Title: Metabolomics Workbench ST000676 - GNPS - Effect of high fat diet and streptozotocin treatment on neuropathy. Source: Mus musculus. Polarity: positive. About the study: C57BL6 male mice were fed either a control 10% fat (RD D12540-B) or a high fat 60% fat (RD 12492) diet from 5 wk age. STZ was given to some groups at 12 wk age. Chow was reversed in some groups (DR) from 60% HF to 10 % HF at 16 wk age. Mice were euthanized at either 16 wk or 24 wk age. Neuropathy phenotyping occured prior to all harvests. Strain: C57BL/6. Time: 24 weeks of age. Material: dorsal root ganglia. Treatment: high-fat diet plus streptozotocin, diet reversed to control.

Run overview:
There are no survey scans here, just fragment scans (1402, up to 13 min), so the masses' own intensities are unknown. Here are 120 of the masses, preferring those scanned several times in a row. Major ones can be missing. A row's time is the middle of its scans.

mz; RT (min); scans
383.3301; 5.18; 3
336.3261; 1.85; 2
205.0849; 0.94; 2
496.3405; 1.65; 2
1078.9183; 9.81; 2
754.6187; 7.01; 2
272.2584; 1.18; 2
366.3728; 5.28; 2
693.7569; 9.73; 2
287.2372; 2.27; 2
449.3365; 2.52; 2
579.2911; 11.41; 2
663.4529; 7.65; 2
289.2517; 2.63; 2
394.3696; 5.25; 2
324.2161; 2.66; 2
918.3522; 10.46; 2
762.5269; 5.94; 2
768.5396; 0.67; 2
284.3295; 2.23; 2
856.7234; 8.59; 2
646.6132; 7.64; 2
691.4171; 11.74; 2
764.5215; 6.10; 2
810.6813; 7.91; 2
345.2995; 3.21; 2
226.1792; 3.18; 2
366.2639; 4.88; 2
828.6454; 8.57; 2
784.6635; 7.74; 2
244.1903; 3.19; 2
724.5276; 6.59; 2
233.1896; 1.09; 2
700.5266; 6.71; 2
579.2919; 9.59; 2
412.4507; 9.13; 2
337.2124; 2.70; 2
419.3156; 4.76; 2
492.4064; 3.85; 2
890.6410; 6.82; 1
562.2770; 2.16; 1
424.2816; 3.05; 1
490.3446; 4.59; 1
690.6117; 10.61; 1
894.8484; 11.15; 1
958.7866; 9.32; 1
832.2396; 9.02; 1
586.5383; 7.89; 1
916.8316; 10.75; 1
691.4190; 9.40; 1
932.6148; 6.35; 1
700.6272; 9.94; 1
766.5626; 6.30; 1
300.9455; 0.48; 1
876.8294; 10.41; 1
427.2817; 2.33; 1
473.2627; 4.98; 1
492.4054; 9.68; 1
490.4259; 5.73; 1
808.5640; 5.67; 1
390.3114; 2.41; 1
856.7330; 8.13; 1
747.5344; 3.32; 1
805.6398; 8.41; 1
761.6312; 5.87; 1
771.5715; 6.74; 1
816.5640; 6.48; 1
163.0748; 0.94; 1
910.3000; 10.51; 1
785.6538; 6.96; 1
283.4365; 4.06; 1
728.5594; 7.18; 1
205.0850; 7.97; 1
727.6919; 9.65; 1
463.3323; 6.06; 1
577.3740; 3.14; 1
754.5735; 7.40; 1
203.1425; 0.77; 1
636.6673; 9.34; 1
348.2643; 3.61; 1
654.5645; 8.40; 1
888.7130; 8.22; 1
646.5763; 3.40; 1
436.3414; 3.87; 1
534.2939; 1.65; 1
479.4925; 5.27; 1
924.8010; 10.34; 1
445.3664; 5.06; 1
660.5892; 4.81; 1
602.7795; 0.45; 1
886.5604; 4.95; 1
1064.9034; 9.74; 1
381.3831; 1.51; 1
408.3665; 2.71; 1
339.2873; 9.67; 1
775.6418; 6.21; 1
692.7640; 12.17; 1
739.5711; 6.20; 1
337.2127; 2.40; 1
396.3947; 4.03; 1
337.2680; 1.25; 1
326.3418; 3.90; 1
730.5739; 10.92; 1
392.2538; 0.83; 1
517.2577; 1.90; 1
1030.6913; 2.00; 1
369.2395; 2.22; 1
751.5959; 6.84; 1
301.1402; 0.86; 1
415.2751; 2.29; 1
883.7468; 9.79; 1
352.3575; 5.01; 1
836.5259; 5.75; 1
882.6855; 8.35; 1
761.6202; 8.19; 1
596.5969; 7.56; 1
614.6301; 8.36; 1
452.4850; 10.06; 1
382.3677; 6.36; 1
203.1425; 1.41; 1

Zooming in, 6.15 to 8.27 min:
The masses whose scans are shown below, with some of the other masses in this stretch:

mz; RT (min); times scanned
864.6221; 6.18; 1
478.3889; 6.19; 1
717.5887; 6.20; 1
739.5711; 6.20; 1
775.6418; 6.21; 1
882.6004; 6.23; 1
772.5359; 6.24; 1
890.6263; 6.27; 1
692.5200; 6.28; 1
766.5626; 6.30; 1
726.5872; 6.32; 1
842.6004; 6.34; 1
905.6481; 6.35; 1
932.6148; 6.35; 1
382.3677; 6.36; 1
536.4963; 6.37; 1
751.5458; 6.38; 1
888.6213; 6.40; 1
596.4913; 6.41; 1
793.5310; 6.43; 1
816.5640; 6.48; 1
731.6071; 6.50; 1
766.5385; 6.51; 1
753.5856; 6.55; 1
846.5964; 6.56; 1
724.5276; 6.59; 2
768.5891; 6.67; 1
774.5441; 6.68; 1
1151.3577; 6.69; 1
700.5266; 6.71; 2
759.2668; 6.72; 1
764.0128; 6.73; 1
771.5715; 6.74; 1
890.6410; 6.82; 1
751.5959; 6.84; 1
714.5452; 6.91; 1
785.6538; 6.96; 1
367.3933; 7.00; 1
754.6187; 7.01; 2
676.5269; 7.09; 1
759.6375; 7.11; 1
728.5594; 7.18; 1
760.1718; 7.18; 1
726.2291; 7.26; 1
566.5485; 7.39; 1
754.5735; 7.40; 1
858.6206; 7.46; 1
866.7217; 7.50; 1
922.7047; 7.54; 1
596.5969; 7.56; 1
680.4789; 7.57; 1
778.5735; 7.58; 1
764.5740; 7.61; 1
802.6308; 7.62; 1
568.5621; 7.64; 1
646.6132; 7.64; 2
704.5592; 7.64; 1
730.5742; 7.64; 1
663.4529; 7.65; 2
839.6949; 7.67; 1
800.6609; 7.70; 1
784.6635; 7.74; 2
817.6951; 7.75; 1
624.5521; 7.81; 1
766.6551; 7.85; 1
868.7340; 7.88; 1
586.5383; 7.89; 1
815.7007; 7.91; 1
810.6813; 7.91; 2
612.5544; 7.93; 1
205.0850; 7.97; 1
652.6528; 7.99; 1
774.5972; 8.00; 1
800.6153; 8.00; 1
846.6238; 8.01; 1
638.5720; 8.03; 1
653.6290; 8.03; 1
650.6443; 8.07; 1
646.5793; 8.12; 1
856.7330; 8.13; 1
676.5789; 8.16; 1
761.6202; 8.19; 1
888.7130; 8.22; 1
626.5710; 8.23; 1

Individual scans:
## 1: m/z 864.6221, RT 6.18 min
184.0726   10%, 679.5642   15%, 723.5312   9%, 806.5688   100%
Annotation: Best ion formula, uncertain: C46H88NO13+. What was isolated is the M+2 isotope of that ion.

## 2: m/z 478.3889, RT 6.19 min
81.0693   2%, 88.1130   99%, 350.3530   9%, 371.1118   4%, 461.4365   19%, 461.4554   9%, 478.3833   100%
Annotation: Low-mass fragments fit 88.1130 C5H14N+. Tentative formulas, best first: C29H52NO4+ 0.35.

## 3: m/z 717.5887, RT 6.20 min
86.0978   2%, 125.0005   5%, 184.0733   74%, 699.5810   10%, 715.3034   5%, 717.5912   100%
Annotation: [M+H]+ of SM 35:1;O2, C40H81N2O6P (rule-based lipid annotation).
Assigned peaks:
  717.5912 precursor
  699.5810 C40H80N2O5P+ (loss of H2O)
  184.0733 C5H15NO4P+
  125.0005 C2H6O4P+

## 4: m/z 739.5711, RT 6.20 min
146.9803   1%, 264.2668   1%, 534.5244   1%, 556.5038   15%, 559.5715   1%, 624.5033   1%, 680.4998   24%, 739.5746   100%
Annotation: Comes out with scan 3, and the two masses fit one molecule, C40H81N2O6P, as [M+H]+ there and [M+Na]+ here. So this ion is probably C40H81N2NaO6P+.
Assigned peaks:
  739.5746 precursor
  680.4998 C37H72NNaO6P+ (loss of C3H9N)

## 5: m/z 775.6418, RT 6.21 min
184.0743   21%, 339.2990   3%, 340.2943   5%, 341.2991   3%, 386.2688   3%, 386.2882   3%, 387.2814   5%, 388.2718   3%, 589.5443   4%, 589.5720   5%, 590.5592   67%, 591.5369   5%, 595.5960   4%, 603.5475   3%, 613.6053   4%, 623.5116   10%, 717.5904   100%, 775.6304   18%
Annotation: Best ion formula, uncertain: C42H88N4O6P+. This ion alone may not settle the call. (p = 0.52).
Assigned peaks:
  717.5904 C40H82N2O6P+ (loss of C2H6N2)
  623.5116 C33H72N2O6P+ (loss of C9H16N2)
  590.5592 C37H72N3O2+
  340.2943 C19H38N3O2+

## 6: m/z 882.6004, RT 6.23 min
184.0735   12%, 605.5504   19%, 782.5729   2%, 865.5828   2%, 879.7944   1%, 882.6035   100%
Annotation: Lipid: PC 44:10 (C52H84NO8P, [M+H]+). Only the total of carbons and double bonds is known.
Assigned peaks:
  882.6035 precursor
  605.5504 C39H73O4+
  184.0735 C5H15NO4P+

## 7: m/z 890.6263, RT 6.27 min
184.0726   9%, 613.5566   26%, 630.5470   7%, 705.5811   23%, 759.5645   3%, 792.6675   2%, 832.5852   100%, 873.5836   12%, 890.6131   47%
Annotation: Best ion formula, uncertain: C48H90NO11S+. What was isolated is the M+2 isotope of that ion.

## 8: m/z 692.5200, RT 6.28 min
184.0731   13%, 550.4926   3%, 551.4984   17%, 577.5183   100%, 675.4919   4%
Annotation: The ion is C37H75NO8P+. (p = 0.98). Class: Glycerophospholipids.
Assigned peaks:
  675.4919 C37H72O8P+ (loss of NH3)
  184.0731 C5H15NO4P+

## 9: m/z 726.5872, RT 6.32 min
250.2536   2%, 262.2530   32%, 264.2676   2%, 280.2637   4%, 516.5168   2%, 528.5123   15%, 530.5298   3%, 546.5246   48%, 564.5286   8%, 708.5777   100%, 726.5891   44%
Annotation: A weak lead: HexCer 36:2;O2, C42H79NO8, [M+H]+. (p = 0.63).
Assigned peaks:
  726.5891 precursor
  708.5777 C42H78NO7+ (loss of H2O)
  546.5246 C36H68NO2+ (loss of C6H12O6)
  528.5123 C36H66NO+ (loss of C6H14O7)
  262.2530 C18H32N+

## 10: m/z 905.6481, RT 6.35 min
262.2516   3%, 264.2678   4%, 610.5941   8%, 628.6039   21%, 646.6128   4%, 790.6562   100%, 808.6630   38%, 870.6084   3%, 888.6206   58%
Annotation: A weak lead: SHexCer 42:3;O2, C48H89NO11S, [M+NH4]+. (p = 0.54).
Assigned peaks:
  888.6206 C48H90NO11S+ (loss of NH3)
  808.6630 C48H90NO8+ (loss of H3NO3S)
  790.6562 C45H92NO7S+ (loss of C3HNO4)
  264.2678 C18H34N+

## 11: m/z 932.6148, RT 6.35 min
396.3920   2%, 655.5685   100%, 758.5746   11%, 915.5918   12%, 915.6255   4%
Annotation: The ion is C49H91NO13P+. (p = 1.00). Class: Glycerophospholipids.
Assigned peaks:
  915.5918 C49H88O13P+ (loss of NH3)
  758.5746 C42H80NO10+ (loss of C7H11O3P)

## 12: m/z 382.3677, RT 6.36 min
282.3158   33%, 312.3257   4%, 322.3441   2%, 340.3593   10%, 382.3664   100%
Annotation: Likely formula C24H47NO2 ([M+H]+, ion C24H48NO2+). (p = 0.75).
Assigned peaks:
  382.3664 precursor
  340.3593 C22H46NO+ (loss of C2H2O)
  312.3257 C20H42NO+ (loss of C4H6O)
  282.3158 C19H40N+ (loss of C5H8O2)

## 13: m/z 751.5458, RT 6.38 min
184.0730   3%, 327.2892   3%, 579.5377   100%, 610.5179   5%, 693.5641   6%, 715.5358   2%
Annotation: Best ion formula, uncertain: C40H80O10P+.
Assigned peaks:
  579.5377 C37H71O4+ (loss of C3H9O6P)

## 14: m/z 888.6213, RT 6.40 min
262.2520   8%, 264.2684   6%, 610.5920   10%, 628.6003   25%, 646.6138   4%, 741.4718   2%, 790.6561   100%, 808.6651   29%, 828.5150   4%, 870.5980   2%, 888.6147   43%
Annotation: Appears at about the same time as scan 10, and together they fit one molecule, C48H89NO11S, as [M+NH4]+ there and [M+H]+ here. A weak lead: SHexCer 42:3;O2, C48H89NO11S, [M+H]+. (p = 0.99).
Assigned peaks:
  888.6147 precursor
  808.6651 C48H90NO8+ (loss of SO3)
  790.6561 C48H88NO7+ (loss of H2O4S)
  628.6003 C42H78NO2+
  264.2684 C18H34N+
  262.2520 C18H32N+

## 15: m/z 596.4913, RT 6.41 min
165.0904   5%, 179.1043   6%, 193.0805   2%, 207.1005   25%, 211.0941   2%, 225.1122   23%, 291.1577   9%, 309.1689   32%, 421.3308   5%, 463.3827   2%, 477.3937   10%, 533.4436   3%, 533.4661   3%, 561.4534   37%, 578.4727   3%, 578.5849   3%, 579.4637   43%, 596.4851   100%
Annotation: Best ion formula, uncertain: C35H66NO6+. (p = 0.66).
Assigned peaks:
  596.4851 precursor
  579.4637 C35H63O6+ (loss of NH3)
  561.4534 C35H61O5+ (loss of H2O + NH3)
  477.3937 C30H53O4+ (loss of C5H13NO2)
  421.3308 C26H45O4+ (loss of C9H21NO2)
  309.1689 C17H25O5+
  291.1577 C17H23O4+
  225.1122 C12H17O4+
  207.1005 C12H15O3+
  165.0904 C10H13O2+

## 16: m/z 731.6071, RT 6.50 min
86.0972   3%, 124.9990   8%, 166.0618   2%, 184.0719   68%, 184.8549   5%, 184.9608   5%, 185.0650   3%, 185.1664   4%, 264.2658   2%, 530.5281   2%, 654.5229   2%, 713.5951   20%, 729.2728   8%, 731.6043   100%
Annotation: Lipid: SM 36:1;O2 (C41H83N2O6P, [M+H]+).
Assigned peaks:
  731.6043 precursor
  713.5951 C41H82N2O5P+ (loss of H2O)
  86.0972 C5H12N+

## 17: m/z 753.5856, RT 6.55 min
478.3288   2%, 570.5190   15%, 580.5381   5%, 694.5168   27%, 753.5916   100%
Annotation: Comes out with scan 16, and together they fit one molecule, C41H83N2O6P, as [M+H]+ there and [M+Na]+ here. That would make the ion C41H83N2NaO6P+.
Assigned peaks:
  753.5916 precursor
  694.5168 C38H74NNaO6P+ (loss of C3H9N)

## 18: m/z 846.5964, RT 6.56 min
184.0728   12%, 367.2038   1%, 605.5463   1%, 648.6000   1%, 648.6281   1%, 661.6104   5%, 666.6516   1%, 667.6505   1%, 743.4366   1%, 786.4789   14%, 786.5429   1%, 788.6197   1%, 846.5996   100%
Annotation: Best ion formula, uncertain: C49H85NO8P+. This scan alone may not settle the call. (p = 0.80).
Assigned peaks:
  846.5996 precursor
  786.5429 C46H77NO7P+ (loss of C3H8O)
  661.6104 C43H81O4+ (loss of C6H4NO4P)
  605.5463 C39H73O4+
  184.0728 C5H15NO4P+

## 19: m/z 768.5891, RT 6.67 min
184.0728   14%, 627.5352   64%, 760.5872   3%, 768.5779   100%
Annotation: Likely formula C44H82NO7P ([M+H]+, ion C44H83NO7P+). (p = 0.75).
Assigned peaks:
  627.5352 C41H71O4+
  184.0728 C5H15NO4P+

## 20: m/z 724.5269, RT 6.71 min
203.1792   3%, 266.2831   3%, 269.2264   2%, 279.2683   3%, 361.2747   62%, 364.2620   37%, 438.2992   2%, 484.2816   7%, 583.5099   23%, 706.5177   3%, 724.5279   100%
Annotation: A weak lead: PE O-36:5, C41H74NO7P, [M+H]+. (p = 0.59).
Assigned peaks:
  724.5279 precursor
  706.5177 C41H73NO6P+ (loss of H2O)
  583.5099 C39H67O3+ (loss of C2H8NO4P)
  484.2816 C25H43NO6P+
  361.2747 C23H37O3+
  279.2683 C19H35O+
  266.2831 C18H36N+
  203.1792 C15H23+

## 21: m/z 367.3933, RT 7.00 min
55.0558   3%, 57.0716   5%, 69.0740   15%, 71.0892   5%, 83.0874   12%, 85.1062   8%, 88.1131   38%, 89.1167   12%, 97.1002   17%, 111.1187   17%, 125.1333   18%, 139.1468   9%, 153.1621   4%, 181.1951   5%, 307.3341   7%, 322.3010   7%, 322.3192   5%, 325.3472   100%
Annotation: Precursor loses C3H6 to 325.3472. Low-mass fragments fit 125.1333 C9H17+, 97.1002 C7H13+.

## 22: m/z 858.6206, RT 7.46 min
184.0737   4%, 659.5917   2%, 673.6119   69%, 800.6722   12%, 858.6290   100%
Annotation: Level 3: PS 41:2 | C47H88NO10P | [M+H]+.
Assigned peaks:
  858.6290 precursor
  673.6119 C44H81O4+ (loss of C3H8NO6P)

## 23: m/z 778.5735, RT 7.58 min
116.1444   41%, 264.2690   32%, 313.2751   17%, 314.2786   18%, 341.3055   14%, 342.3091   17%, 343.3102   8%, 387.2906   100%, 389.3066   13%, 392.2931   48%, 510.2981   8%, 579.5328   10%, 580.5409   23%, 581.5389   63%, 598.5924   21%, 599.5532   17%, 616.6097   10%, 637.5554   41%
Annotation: The ion is C45H81NO7P+. (p = 0.98). Class: Glycerophospholipids.
Assigned peaks:
  637.5554 C43H73O3+ (loss of C2H8NO4P)
  598.5924 C41H76NO+ (loss of C4H5O6P)
  579.5328 C37H71O4+ (loss of C8H10NO3P)
  510.2981 C27H45NO6P+
  389.3066 C25H41O3+
  387.2906 C25H39O3+
  341.3055 C21H41O3+
  313.2751 C19H37O3+
  264.2690 C18H34N+

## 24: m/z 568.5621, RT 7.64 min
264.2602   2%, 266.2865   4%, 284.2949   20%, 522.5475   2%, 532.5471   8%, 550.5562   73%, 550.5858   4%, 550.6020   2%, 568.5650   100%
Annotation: Likely formula C36H73NO3 ([M+H]+, ion C36H74NO3+). (p = 0.98). Class: Sphingolipids.
Assigned peaks:
  568.5650 precursor
  550.5562 C36H72NO2+ (loss of H2O)
  532.5471 C36H70NO+ (loss of 2 H2O)
  284.2949 C18H38NO+

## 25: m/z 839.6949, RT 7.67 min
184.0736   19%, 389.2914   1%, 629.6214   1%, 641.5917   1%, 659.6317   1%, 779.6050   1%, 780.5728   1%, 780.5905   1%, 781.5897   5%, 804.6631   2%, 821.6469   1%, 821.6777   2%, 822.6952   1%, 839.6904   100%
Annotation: Lipid: SM 44:3;O2 (C49H95N2O6P, [M+H]+).
Assigned peaks:
  839.6904 precursor
  804.6631 C49H91NO5P+ (loss of H2O + NH3)
  184.0736 C5H15NO4P+

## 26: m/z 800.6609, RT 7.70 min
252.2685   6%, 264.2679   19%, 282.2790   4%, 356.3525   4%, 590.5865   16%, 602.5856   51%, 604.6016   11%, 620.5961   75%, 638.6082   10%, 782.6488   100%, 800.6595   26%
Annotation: The ion is C46H90NO9+. (p = 1.00). Class: Fatty Acyls.
Assigned peaks:
  800.6595 precursor
  782.6488 C46H88NO8+ (loss of H2O)
  638.6082 C40H80NO4+ (loss of C6H10O5)
  620.5961 C40H78NO3+ (loss of C6H12O6)
  604.6016 C40H78NO2+ (loss of C6H12O7)
  602.5856 C40H76NO2+ (loss of C6H14O7)
  590.5865 C39H76NO2+
  356.3525 C22H46NO2+
  282.2790 C18H36NO+
  264.2679 C18H34N+
  252.2685 C17H34N+

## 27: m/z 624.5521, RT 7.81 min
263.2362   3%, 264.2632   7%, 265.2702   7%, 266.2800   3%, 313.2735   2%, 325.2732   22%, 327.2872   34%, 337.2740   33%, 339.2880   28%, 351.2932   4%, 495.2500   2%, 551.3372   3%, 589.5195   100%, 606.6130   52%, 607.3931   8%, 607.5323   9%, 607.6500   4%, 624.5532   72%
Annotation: Best ion formula, uncertain: C38H74NO5+.
Assigned peaks:
  624.5532 precursor
  607.5323 C38H71O5+ (loss of NH3)
  589.5195 C38H69O4+ (loss of H2O + NH3)
  339.2880 C21H39O3+
  337.2740 C21H37O3+
  327.2872 C20H39O3+
  325.2732 C20H37O3+

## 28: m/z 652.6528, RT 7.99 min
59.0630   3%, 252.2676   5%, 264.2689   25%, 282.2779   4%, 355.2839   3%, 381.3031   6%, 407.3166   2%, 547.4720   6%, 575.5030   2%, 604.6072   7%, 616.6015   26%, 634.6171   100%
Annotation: A weak lead: Cer 42:1;O2, C42H83NO3, [M+H]+. What was isolated is the M+2 isotope of that ion. (p = 0.56)

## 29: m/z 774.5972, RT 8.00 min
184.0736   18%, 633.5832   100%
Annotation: Best ion formula, uncertain: C43H85NO8P+. (p = 0.68).
Assigned peaks:
  633.5832 C41H77O4+ (loss of C2H8NO4P)
  184.0736 C5H15NO4P+

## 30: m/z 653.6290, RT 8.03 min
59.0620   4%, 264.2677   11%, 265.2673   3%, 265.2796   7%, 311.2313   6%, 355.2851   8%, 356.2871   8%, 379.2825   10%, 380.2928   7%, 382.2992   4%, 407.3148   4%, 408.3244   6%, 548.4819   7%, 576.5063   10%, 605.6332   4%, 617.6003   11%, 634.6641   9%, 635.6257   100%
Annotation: Best ion formula, uncertain: C41H82NO4+. What was isolated is the M+1 isotope of that ion.

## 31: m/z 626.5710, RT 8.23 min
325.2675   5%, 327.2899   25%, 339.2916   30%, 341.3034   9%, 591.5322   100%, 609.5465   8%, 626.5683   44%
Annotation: The ion is C38H76NO5+. (p = 1.00). Class: Glycerolipids.
Assigned peaks:
  626.5683 precursor
  609.5465 C38H73O5+ (loss of NH3)
  591.5322 C38H71O4+ (loss of H2O + NH3)
  341.3034 C21H41O3+
  339.2916 C24H37N+•
  327.2899 C20H39O3+

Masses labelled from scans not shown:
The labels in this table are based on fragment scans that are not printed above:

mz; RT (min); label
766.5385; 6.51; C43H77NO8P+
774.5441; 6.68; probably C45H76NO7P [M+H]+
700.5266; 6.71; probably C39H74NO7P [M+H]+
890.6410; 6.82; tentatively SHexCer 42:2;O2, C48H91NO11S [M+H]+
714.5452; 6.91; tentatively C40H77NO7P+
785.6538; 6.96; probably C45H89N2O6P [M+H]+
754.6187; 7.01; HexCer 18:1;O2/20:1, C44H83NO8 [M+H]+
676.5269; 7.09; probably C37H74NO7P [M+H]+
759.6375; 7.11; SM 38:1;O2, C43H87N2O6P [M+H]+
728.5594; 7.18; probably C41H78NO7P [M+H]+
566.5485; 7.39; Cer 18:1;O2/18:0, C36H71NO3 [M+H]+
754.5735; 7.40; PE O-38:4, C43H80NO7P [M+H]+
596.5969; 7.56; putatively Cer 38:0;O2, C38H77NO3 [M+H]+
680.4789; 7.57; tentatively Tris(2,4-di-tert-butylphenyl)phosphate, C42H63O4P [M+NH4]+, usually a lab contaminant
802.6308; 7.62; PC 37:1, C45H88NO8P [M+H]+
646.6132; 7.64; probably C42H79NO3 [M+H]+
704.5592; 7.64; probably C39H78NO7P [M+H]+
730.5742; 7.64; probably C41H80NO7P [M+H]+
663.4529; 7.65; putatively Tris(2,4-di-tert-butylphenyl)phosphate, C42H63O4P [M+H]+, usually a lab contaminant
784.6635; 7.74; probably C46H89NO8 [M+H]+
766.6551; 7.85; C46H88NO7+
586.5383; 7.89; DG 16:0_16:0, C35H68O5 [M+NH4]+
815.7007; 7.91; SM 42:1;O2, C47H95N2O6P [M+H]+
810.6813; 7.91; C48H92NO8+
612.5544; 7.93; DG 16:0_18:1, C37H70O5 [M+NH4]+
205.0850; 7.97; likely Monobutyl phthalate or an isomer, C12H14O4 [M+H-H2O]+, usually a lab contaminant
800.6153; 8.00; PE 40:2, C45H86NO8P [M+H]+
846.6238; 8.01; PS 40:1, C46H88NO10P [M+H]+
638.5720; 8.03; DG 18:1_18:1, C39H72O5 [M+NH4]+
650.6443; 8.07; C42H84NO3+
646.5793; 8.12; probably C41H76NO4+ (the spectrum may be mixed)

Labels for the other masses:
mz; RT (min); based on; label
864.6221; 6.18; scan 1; perhaps an isotope peak of C46H88NO13+
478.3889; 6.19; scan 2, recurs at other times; unlabelled (perhaps background, or a peak's tail)
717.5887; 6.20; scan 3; SM 35:1;O2, C40H81N2O6P [M+H]+
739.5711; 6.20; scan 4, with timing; probably [M+Na]+ of the molecule that gives 717.5887 (SM 35:1;O2)
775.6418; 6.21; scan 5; tentatively C42H88N4O6P+
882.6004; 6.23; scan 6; PC 44:10, C52H84NO8P [M+H]+
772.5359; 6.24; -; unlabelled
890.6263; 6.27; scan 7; perhaps an isotope peak of C48H90NO11S+
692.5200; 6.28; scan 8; C37H75NO8P+
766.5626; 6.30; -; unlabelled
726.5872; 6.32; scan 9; tentatively HexCer 36:2;O2, C42H79NO8 [M+H]+
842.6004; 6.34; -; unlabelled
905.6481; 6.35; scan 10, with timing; probably [M+NH4]+ of the molecule that gives 888.6213 (tentatively SHexCer 42:3;O2)
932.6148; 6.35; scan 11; C49H91NO13P+
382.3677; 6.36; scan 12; probably C24H47NO2 [M+H]+
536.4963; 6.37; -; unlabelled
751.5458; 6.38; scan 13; tentatively C40H80O10P+
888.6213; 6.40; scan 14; tentatively SHexCer 42:3;O2, C48H89NO11S [M+H]+
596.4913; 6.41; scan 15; tentatively C35H66NO6+
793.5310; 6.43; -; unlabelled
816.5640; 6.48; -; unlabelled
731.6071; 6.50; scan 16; SM 36:1;O2, C41H83N2O6P [M+H]+
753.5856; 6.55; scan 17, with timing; probably [M+Na]+ of the molecule that gives 731.6071 (SM 36:1;O2)
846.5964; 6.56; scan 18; tentatively C49H85NO8P+
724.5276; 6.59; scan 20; tentatively PE O-36:5, C41H74NO7P [M+H]+
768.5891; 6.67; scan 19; probably C44H82NO7P [M+H]+
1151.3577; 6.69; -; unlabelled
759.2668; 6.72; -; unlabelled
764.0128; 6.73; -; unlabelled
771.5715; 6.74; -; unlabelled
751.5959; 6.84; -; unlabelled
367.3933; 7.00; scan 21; unlabelled
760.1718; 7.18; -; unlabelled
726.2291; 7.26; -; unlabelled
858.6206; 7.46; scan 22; PS 41:2, C47H88NO10P [M+H]+
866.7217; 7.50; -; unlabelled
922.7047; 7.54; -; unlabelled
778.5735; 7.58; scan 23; C45H81NO7P+
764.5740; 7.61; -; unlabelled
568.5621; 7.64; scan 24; probably C36H73NO3 [M+H]+
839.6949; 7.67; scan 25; SM 44:3;O2, C49H95N2O6P [M+H]+
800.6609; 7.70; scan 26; C46H90NO9+
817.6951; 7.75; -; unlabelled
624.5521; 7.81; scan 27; tentatively C38H74NO5+
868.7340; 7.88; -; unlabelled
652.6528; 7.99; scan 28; perhaps an isotope peak of C42H84NO3+
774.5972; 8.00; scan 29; tentatively C43H85NO8P+
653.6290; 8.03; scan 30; perhaps an isotope peak of C41H82NO4+
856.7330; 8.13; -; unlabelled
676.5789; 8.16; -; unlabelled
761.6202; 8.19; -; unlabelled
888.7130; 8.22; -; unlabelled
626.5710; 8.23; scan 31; C38H76NO5+

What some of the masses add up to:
- At 6.20 min, 2 masses probably come from one molecule, SM 35:1;O2 (C40H81N2O6P): 717.5887 [M+H]+ and 739.5711 [M+Na]+.
- At 6.40 min, 2 masses probably come from one molecule, tentatively SHexCer 42:3;O2 (C48H89NO11S): 888.6213 [M+H]+ and 905.6481 [M+NH4]+.
- At 6.50 min, 2 masses probably come from one molecule, SM 36:1;O2 (C41H83N2O6P): 731.6071 [M+H]+ and 753.5856 [M+Na]+.